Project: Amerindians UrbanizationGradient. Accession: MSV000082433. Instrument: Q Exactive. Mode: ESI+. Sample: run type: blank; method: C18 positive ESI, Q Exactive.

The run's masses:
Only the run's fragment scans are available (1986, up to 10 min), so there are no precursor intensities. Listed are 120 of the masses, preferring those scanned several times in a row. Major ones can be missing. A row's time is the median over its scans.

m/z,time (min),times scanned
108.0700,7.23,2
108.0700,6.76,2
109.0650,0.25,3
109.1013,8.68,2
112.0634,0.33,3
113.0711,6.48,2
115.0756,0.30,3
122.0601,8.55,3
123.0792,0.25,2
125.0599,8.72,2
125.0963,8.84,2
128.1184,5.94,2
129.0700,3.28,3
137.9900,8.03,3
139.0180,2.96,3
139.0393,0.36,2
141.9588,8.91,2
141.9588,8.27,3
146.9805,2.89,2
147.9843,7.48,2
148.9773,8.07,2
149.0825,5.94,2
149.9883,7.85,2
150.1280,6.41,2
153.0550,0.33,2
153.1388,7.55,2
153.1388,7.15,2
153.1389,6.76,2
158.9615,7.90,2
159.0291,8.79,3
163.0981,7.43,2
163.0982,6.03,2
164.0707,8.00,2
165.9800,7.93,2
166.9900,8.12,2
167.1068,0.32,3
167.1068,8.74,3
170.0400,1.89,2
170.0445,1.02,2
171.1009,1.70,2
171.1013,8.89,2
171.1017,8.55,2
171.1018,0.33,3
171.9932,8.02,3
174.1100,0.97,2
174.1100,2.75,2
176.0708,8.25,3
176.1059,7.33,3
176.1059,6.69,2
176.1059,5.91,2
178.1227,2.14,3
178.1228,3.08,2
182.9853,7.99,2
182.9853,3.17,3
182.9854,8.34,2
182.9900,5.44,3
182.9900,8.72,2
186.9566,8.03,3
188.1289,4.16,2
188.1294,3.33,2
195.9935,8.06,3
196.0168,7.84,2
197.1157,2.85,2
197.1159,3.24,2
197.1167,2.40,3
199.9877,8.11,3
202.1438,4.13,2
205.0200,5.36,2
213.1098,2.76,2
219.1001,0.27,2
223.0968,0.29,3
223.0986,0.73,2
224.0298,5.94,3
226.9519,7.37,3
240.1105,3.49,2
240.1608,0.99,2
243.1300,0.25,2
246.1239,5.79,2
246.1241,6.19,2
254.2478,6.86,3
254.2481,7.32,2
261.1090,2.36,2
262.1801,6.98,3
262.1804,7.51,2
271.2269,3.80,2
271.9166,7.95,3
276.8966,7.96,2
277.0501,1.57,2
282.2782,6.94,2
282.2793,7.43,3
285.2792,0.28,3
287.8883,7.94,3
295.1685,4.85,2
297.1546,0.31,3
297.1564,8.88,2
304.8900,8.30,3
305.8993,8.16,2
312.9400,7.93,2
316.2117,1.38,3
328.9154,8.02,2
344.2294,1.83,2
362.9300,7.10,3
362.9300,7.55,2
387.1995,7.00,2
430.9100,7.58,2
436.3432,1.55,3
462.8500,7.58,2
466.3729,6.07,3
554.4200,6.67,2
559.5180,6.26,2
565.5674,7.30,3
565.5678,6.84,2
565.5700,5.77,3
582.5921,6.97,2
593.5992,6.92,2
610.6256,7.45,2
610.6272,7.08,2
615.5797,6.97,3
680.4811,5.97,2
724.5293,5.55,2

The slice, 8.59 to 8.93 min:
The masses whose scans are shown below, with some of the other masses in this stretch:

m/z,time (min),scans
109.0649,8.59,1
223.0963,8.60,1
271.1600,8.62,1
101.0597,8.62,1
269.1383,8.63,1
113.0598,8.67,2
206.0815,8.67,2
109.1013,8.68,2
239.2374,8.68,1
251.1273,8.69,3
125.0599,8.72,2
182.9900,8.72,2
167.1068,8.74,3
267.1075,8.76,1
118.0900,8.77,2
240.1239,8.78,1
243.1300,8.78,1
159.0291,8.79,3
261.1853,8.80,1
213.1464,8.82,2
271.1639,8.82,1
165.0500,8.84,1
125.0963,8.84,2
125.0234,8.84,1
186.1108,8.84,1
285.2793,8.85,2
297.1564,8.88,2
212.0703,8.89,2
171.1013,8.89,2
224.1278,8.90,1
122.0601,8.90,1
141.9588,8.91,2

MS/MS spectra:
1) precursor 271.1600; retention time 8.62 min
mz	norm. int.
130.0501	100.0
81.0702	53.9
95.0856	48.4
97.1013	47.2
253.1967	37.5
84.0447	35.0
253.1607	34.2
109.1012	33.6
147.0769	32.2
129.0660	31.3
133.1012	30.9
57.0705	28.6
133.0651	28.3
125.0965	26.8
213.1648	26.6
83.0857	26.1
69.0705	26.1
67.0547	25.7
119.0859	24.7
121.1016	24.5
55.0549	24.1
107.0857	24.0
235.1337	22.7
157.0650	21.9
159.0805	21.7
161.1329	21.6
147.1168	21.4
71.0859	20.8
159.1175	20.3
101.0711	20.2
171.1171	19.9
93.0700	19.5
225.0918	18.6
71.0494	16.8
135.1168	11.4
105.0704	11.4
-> By mass alone: 101.0711 C4H9N2O+, 84.0447 C4H6NO+, 71.0859 C5H11+, 71.0494 C4H7O+, 69.0705 C5H9+, 67.0547 C5H7+, 57.0705 C4H9+, 55.0549 C4H7+. Possible markers: 84.0447 (glutamate or glutamine fragment). No formula scored well. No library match.

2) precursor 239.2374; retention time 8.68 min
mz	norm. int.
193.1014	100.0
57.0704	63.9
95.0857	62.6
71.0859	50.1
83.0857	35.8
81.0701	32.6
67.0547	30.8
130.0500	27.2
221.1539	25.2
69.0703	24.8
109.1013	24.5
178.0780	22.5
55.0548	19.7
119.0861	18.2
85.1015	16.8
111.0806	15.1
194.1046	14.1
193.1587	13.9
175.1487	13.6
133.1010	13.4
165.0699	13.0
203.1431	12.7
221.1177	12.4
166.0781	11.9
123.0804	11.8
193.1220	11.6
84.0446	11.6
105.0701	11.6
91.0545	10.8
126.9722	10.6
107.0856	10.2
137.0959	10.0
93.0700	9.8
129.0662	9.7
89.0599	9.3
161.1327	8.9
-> Ion formula C16H31O+; adduct and structure open.
Peak formulas, by exact mass:
111.0806 C7H11O+
109.1013 C8H13+
107.0856 C8H11+
95.0857 C7H11+
93.0700 C7H9+
85.1015 C6H13+
83.0857 C6H11+
81.0701 C6H9+
71.0859 C5H11+
69.0703 C5H9+
67.0547 C5H7+
57.0704 C4H9+
55.0548 C4H7+

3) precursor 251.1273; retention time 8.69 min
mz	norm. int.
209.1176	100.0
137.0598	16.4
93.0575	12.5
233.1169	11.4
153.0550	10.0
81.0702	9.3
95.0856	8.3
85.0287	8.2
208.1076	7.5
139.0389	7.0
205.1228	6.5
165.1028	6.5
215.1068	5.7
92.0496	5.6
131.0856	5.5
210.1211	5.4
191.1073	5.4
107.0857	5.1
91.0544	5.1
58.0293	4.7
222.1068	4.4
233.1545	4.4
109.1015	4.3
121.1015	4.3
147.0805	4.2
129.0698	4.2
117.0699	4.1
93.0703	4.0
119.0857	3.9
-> Probably not a sample metabolite as such: magnesium adduct ion, MgC14H17N3+.

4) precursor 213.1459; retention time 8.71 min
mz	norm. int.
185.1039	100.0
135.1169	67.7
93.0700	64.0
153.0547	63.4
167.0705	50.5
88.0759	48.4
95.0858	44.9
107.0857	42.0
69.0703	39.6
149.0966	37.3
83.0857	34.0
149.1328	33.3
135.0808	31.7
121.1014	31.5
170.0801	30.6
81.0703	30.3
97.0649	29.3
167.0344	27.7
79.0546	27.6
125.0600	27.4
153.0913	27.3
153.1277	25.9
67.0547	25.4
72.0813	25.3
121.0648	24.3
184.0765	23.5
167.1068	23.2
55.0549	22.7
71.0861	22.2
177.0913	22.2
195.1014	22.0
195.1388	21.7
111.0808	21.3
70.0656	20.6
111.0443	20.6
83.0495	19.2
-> By mass alone: 71.0861 C5H11+. No formula scored well. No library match.

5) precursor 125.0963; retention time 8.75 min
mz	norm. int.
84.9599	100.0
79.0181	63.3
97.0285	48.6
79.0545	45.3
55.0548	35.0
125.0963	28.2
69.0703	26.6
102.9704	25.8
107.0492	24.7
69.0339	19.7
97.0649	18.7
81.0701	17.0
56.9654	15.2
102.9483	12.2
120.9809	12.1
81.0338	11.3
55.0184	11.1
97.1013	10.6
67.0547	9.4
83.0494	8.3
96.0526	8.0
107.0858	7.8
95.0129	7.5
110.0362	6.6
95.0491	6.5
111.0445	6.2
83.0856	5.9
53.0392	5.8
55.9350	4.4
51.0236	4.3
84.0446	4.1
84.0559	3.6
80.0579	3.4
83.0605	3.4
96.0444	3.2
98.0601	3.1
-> Ion formula C8H13O+; adduct and structure open.

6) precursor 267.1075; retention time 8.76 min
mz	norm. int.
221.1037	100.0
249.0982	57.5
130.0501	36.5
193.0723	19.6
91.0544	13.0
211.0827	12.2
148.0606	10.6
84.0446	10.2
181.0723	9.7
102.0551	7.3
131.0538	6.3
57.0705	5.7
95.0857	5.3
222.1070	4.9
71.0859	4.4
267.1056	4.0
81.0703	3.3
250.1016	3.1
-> [M+H]+ of C11H14N4O4; best candidate, uncertain: 1-(3-carboxypropyl)-3,7-dimethylxanthine, Cn1cnc2c1c(=O)n(CCCC(=O)O)c(=O)n2C. Likely class: Imidazopyrimidines.
Structure candidates for C11H14N4O4 [M+H]+, most likely first:
1-(3-carboxypropyl)-3,7-dimethylxanthine, Cn1cnc2c1c(=O)n(CCCC(=O)O)c(=O)n2C (0.56)
something else (0.44)
Peak formulas, by exact mass:
249.0982 C11H13N4O3+ loss of H2O
221.1037 C10H13N4O2+ loss of CH2O2
211.0827 C8H11N4O3+ loss of C3H4O
193.0723 C8H9N4O2+ loss of C3H6O2
181.0723 C7H9N4O2+ loss of C4H6O2
148.0606 C5H10NO4+
130.0501 C5H8NO3+
102.0551 C4H8NO2+
95.0857 C7H11+
91.0544 C7H7+
84.0446 C4H6NO+
71.0859 C5H11+
57.0705 C4H9+

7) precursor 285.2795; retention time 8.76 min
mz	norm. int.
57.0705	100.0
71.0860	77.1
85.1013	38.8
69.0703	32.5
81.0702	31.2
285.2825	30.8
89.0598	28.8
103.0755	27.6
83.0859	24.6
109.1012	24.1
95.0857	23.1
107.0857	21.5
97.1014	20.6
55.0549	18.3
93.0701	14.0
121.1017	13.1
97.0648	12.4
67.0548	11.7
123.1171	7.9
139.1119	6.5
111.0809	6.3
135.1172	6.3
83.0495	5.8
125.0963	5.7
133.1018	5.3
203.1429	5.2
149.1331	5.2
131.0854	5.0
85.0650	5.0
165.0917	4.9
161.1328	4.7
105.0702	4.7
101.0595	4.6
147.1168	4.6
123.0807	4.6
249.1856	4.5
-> A weak lead: FA 16:0 ethyl ester, C18H36O2, [M+H]+.
Peak formulas, by exact mass:
285.2825 C18H37O2+ (precursor)
149.1331 C11H17+
139.1119 C9H15O+
135.1172 C10H15+
125.0963 C8H13O+
123.1171 C9H15+
121.1017 C9H13+
111.0809 C7H11O+
109.1012 C8H13+
107.0857 C8H11+
103.0755 C5H11O2+
101.0595 C5H9O2+
97.1014 C7H13+
97.0648 C6H9O+
95.0857 C7H11+
93.0701 C7H9+
85.1013 C6H13+
85.0650 C5H9O+
83.0859 C6H11+
83.0495 C5H7O+
81.0702 C6H9+
71.0860 C5H11+
69.0703 C5H9+
67.0548 C5H7+
57.0705 C4H9+
55.0549 C4H7+

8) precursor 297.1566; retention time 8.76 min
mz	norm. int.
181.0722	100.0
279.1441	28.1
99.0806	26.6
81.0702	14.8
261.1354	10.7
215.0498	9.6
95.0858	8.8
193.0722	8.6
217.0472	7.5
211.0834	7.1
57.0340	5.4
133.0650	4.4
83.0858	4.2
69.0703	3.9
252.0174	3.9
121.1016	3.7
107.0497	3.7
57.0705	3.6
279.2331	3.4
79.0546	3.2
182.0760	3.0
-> C13H21N4O4+; most likely C13H20N4O4 as [M+H]+. No structure assigned.
Structure candidates for C13H20N4O4 [M+H]+, most likely first:
1-(5,6-dihydroxyhexyl)-3,7-dimethylpurine-2,6-dione, Cn1cnc2c1c(=O)n(CCCCC(O)CO)c(=O)n2C (0.14)
1-(4,5-dihydroxyhexyl)-3,7-dimethylpurine-2,6-dione, CC(O)C(O)CCCn1c(=O)c2c(ncn2C)n(C)c1=O (0.05)
something else (0.81)
Peak formulas, by exact mass:
261.1354 C13H17N4O2+ loss of 2 H2O
211.0834 C8H11N4O3+ loss of C5H10O
193.0722 C8H9N4O2+
181.0722 C7H9N4O2+
133.0650 C9H9O+
99.0806 C6H11O+
95.0858 C7H11+
83.0858 C6H11+
81.0702 C6H9+
57.0340 C3H5O+

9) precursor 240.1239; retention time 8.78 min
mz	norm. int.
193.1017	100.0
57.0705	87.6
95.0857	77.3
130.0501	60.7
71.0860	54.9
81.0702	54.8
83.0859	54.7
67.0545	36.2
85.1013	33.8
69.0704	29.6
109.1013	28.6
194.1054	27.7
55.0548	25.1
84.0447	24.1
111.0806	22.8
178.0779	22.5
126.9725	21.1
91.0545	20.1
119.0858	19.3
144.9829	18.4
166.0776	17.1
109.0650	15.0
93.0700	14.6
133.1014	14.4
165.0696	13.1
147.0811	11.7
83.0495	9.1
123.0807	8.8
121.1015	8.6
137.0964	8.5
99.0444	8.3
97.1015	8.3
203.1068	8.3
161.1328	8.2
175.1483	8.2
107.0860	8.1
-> Ion formula probably C12H18NO4+. The call may need more than this one scan.
Structure candidates for C12H19NO5 [M+H-H2O]+, most likely first:
2-[[(E)-hept-2-enoyl]amino]pentanedioic acid, CCCCC=CC(=O)NC(CCC(=O)O)C(=O)O (0.17)
something else (0.83)
Peak formulas, by exact mass:
147.0811 C10H11O+ loss of C2H7NO3
137.0964 C9H13O+
133.1014 C10H13+
130.0501 C5H8NO3+
123.0807 C8H11O+
121.1015 C9H13+
119.0858 C9H11+
111.0806 C7H11O+
109.1013 C8H13+
109.0650 C7H9O+
107.0860 C8H11+
99.0444 C5H7O2+
97.1015 C7H13+
95.0857 C7H11+
93.0700 C7H9+
91.0545 C7H7+
85.1013 C6H13+
84.0447 C4H6NO+
83.0859 C6H11+
83.0495 C5H7O+
81.0702 C6H9+
71.0860 C5H11+
69.0704 C5H9+
67.0545 C5H7+
57.0705 C4H9+
55.0548 C4H7+

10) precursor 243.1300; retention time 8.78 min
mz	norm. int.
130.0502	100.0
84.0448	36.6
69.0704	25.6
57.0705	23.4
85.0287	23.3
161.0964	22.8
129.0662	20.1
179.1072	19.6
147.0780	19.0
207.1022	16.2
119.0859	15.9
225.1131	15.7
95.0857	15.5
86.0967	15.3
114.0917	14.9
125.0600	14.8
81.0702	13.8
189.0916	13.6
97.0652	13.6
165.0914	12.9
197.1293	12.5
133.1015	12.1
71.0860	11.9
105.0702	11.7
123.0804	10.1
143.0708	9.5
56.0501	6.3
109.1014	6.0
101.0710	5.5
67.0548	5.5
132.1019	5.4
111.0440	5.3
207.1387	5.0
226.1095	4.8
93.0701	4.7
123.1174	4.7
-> By mass alone: 132.1019 C6H14NO2+, 114.0917 C6H12NO+, 101.0710 C4H9N2O+, 86.0967 C5H12N+. Possible markers: 86.0967 (leucine or isoleucine immonium). No formula scored well. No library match.

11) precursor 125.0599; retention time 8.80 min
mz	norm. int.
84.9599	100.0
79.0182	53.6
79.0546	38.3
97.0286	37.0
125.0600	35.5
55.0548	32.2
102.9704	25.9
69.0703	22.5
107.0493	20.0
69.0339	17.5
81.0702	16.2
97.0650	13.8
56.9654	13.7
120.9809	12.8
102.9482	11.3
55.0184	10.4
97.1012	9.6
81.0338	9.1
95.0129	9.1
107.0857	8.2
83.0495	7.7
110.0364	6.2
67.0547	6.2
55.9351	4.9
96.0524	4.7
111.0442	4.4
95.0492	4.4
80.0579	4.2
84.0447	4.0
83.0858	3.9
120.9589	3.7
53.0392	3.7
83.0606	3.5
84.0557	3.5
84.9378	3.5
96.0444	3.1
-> C7H9O2+; most likely C7H8O2 as [M+H]+. No structure assigned.
Structure candidates for C7H8O2 [M+H]+, most likely first:
Salicyl alcohol, OCc1ccccc1O (0.07)
Gastrodigenin, OCc1ccc(O)cc1 (0.05)
something else (0.88)
Peak formulas, by exact mass:
125.0600 C7H9O2+ (precursor)
111.0442 C6H7O2+ loss of CH2
107.0493 C7H7O+ loss of H2O
97.0650 C6H9O+ loss of CO
97.0286 C5H5O2+ loss of C2H4
95.0492 C6H7O+ loss of CH2O
95.0129 C5H3O2+ loss of C2H6
83.0495 C5H7O+ loss of C2H2O
81.0702 C6H9+ loss of CO2
81.0338 C5H5O+ loss of C2H4O
79.0546 C6H7+ loss of CH2O2
79.0182 C5H3O+ loss of C2H6O
69.0703 C5H9+ loss of C2O2
69.0339 C4H5O+ loss of C3H4O
67.0547 C5H7+ loss of C2H2O2
55.0548 C4H7+ loss of C3H2O2
55.0184 C3H3O+ loss of C4H6O

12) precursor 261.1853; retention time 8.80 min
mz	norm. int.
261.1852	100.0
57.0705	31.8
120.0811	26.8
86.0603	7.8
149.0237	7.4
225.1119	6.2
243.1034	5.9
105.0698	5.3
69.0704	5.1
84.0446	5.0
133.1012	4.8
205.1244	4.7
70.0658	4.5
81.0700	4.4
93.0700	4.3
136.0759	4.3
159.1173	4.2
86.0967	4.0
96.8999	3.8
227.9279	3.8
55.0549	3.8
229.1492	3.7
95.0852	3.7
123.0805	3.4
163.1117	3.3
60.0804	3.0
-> By mass alone: 159.1173 C12H15+, 133.1012 C10H13+, 123.0805 C8H11O+, 105.0698 C8H9+, 95.0852 C7H11+, 93.0700 C7H9+, 86.0967 C5H12N+, 81.0700 C6H9+, 70.0658 C4H8N+, 69.0704 C5H9+, 60.0804 C3H10N+, 57.0705 C4H9+, 55.0549 C4H7+. No formula scored well. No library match.

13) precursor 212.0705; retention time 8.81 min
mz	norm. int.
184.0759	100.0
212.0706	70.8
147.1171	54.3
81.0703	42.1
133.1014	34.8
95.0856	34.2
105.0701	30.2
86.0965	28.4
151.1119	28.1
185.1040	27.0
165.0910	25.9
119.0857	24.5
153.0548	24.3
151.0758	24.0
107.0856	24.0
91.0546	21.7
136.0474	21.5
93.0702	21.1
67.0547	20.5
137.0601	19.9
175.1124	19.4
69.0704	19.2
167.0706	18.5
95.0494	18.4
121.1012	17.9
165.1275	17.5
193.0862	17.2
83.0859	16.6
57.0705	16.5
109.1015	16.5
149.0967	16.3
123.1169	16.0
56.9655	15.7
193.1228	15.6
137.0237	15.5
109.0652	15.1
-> Losses from the precursor: CO to 184.0759. By mass alone: 149.0967 C10H13O+, 133.1014 C10H13+, 109.0652 C7H9O+, 93.0702 C7H9+, 91.0546 C7H7+, 81.0703 C6H9+, 69.0704 C5H9+, 67.0547 C5H7+, 57.0705 C4H9+. Possible markers: 91.0546 (benzyl or tropylium). No formula scored well. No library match.

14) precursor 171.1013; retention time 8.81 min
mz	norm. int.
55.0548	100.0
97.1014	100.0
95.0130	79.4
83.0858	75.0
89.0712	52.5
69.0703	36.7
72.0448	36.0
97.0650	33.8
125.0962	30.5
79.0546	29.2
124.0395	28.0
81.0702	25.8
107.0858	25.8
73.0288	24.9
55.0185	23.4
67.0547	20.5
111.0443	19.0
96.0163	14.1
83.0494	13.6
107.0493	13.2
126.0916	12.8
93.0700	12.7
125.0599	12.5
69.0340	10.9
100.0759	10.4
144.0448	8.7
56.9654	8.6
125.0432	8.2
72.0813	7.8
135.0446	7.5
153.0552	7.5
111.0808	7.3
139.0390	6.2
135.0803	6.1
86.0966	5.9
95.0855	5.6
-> Ion formula C9H15O3+; adduct and structure open.
Structure candidates, most likely first:
Azelaic acid, O=C(O)CCCCCCCC(=O)O as [M+H-H2O]+ (0.23)
3-pentan-3-yloxolane-2,5-dione, CCC(CC)C1CC(=O)OC1=O as [M+H]+ (0.04)
something else (0.73)
Peak formulas, by exact mass:
135.0803 C9H11O+ loss of 2 H2O
125.0962 C8H13O+ loss of CH2O2
125.0599 C7H9O2+ loss of C2H6O
111.0808 C7H11O+ loss of C2H4O2
111.0443 C6H7O2+ loss of C3H8O
107.0858 C8H11+ loss of CH2O2 + H2O
107.0493 C7H7O+
97.1014 C7H13+ loss of C2H2O3
97.0650 C6H9O+ loss of C3H6O2
95.0855 C7H11+ loss of C2H4O3
93.0700 C7H9+ loss of C2H6O3
83.0858 C6H11+ loss of C3H4O3
83.0494 C5H7O+ loss of C4H8O2
81.0702 C6H9+ loss of C3H6O3
79.0546 C6H7+ loss of C3H8O3
73.0288 C3H5O2+ loss of C6H10O
69.0703 C5H9+
69.0340 C4H5O+
67.0547 C5H7+
55.0548 C4H7+
55.0185 C3H3O+

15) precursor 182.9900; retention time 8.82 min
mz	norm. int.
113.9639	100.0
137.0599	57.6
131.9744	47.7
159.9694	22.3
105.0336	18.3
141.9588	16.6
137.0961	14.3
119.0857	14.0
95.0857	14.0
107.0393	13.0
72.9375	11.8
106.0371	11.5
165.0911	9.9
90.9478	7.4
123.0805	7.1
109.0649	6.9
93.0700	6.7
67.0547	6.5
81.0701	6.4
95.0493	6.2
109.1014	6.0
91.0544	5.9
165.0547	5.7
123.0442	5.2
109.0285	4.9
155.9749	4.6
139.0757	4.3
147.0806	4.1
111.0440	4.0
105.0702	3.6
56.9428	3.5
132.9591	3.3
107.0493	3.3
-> Reads as inorganic or metal-containing ion. A better scan would help confirm this.

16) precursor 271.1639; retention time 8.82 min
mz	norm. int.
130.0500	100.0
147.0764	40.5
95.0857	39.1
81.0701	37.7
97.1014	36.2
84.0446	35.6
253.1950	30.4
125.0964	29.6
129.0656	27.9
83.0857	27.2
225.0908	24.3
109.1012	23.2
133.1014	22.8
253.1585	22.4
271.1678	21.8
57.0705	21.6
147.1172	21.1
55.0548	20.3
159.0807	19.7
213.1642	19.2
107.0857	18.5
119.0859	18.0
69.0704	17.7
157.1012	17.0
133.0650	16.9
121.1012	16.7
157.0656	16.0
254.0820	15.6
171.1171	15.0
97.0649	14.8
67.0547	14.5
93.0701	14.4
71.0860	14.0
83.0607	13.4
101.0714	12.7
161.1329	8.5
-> By mass alone: 147.0764 C5H11N2O3+, 133.1014 C10H13+, 130.0500 C5H8NO3+, 129.0656 C5H9N2O2+, 125.0964 C8H13O+, 121.1012 C9H13+, 119.0859 C9H11+, 109.1012 C8H13+, 107.0857 C8H11+, 101.0714 C4H9N2O+, 97.1014 C7H13+, 97.0649 C6H9O+, 95.0857 C7H11+, 93.0701 C7H9+, 84.0446 C4H6NO+, 83.0857 C6H11+, 83.0607 C4H7N2+, 81.0701 C6H9+, 71.0860 C5H11+, 69.0704 C5H9+, 67.0547 C5H7+, 57.0705 C4H9+, 55.0548 C4H7+. Possible markers: 84.0446 (glutamate or glutamine fragment). No formula scored well. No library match.

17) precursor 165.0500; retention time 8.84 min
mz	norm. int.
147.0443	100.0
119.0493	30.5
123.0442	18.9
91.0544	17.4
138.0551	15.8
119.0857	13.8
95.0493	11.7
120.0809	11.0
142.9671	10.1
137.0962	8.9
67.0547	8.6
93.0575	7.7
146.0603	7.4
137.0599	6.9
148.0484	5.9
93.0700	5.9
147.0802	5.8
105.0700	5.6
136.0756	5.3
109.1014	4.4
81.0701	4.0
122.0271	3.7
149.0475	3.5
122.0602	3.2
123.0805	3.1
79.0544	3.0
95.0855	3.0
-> By mass alone: 105.0700 C8H9+, 91.0544 C7H7+. Possible markers: 91.0544 (benzyl or tropylium). No formula scored well. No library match.

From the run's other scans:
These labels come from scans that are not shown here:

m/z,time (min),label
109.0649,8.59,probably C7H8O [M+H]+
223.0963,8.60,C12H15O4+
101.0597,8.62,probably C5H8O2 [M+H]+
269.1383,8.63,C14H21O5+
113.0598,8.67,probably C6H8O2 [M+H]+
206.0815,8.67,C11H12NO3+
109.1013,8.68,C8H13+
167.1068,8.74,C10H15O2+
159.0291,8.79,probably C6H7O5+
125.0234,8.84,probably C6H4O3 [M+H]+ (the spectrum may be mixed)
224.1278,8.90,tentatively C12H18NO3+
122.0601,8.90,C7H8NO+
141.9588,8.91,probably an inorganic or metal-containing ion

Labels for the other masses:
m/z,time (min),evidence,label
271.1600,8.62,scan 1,unknown
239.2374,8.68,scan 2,C16H31O+
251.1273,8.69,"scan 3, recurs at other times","probably a magnesium adduct ion (perhaps background, or a peak's tail)"
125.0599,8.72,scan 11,probably C7H8O2 [M+H]+
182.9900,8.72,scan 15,probably an inorganic or metal-containing ion
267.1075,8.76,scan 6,"tentatively 1-(3-carboxypropyl)-3,7-dimethylxanthine, C11H14N4O4 [M+H]+"
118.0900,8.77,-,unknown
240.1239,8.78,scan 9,tentatively C12H18NO4+
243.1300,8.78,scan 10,unknown
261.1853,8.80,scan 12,unknown
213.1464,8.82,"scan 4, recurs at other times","unknown (perhaps background, or a peak's tail)"
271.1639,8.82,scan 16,unknown
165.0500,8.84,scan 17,unknown
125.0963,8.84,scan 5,probably C8H13O+
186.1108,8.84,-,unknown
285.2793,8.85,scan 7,"tentatively FA 16:0 ethyl ester, C18H36O2 [M+H]+"
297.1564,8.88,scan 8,probably C13H20N4O4 [M+H]+
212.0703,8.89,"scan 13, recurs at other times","unknown (perhaps background, or a peak's tail)"
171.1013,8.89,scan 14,C9H15O3+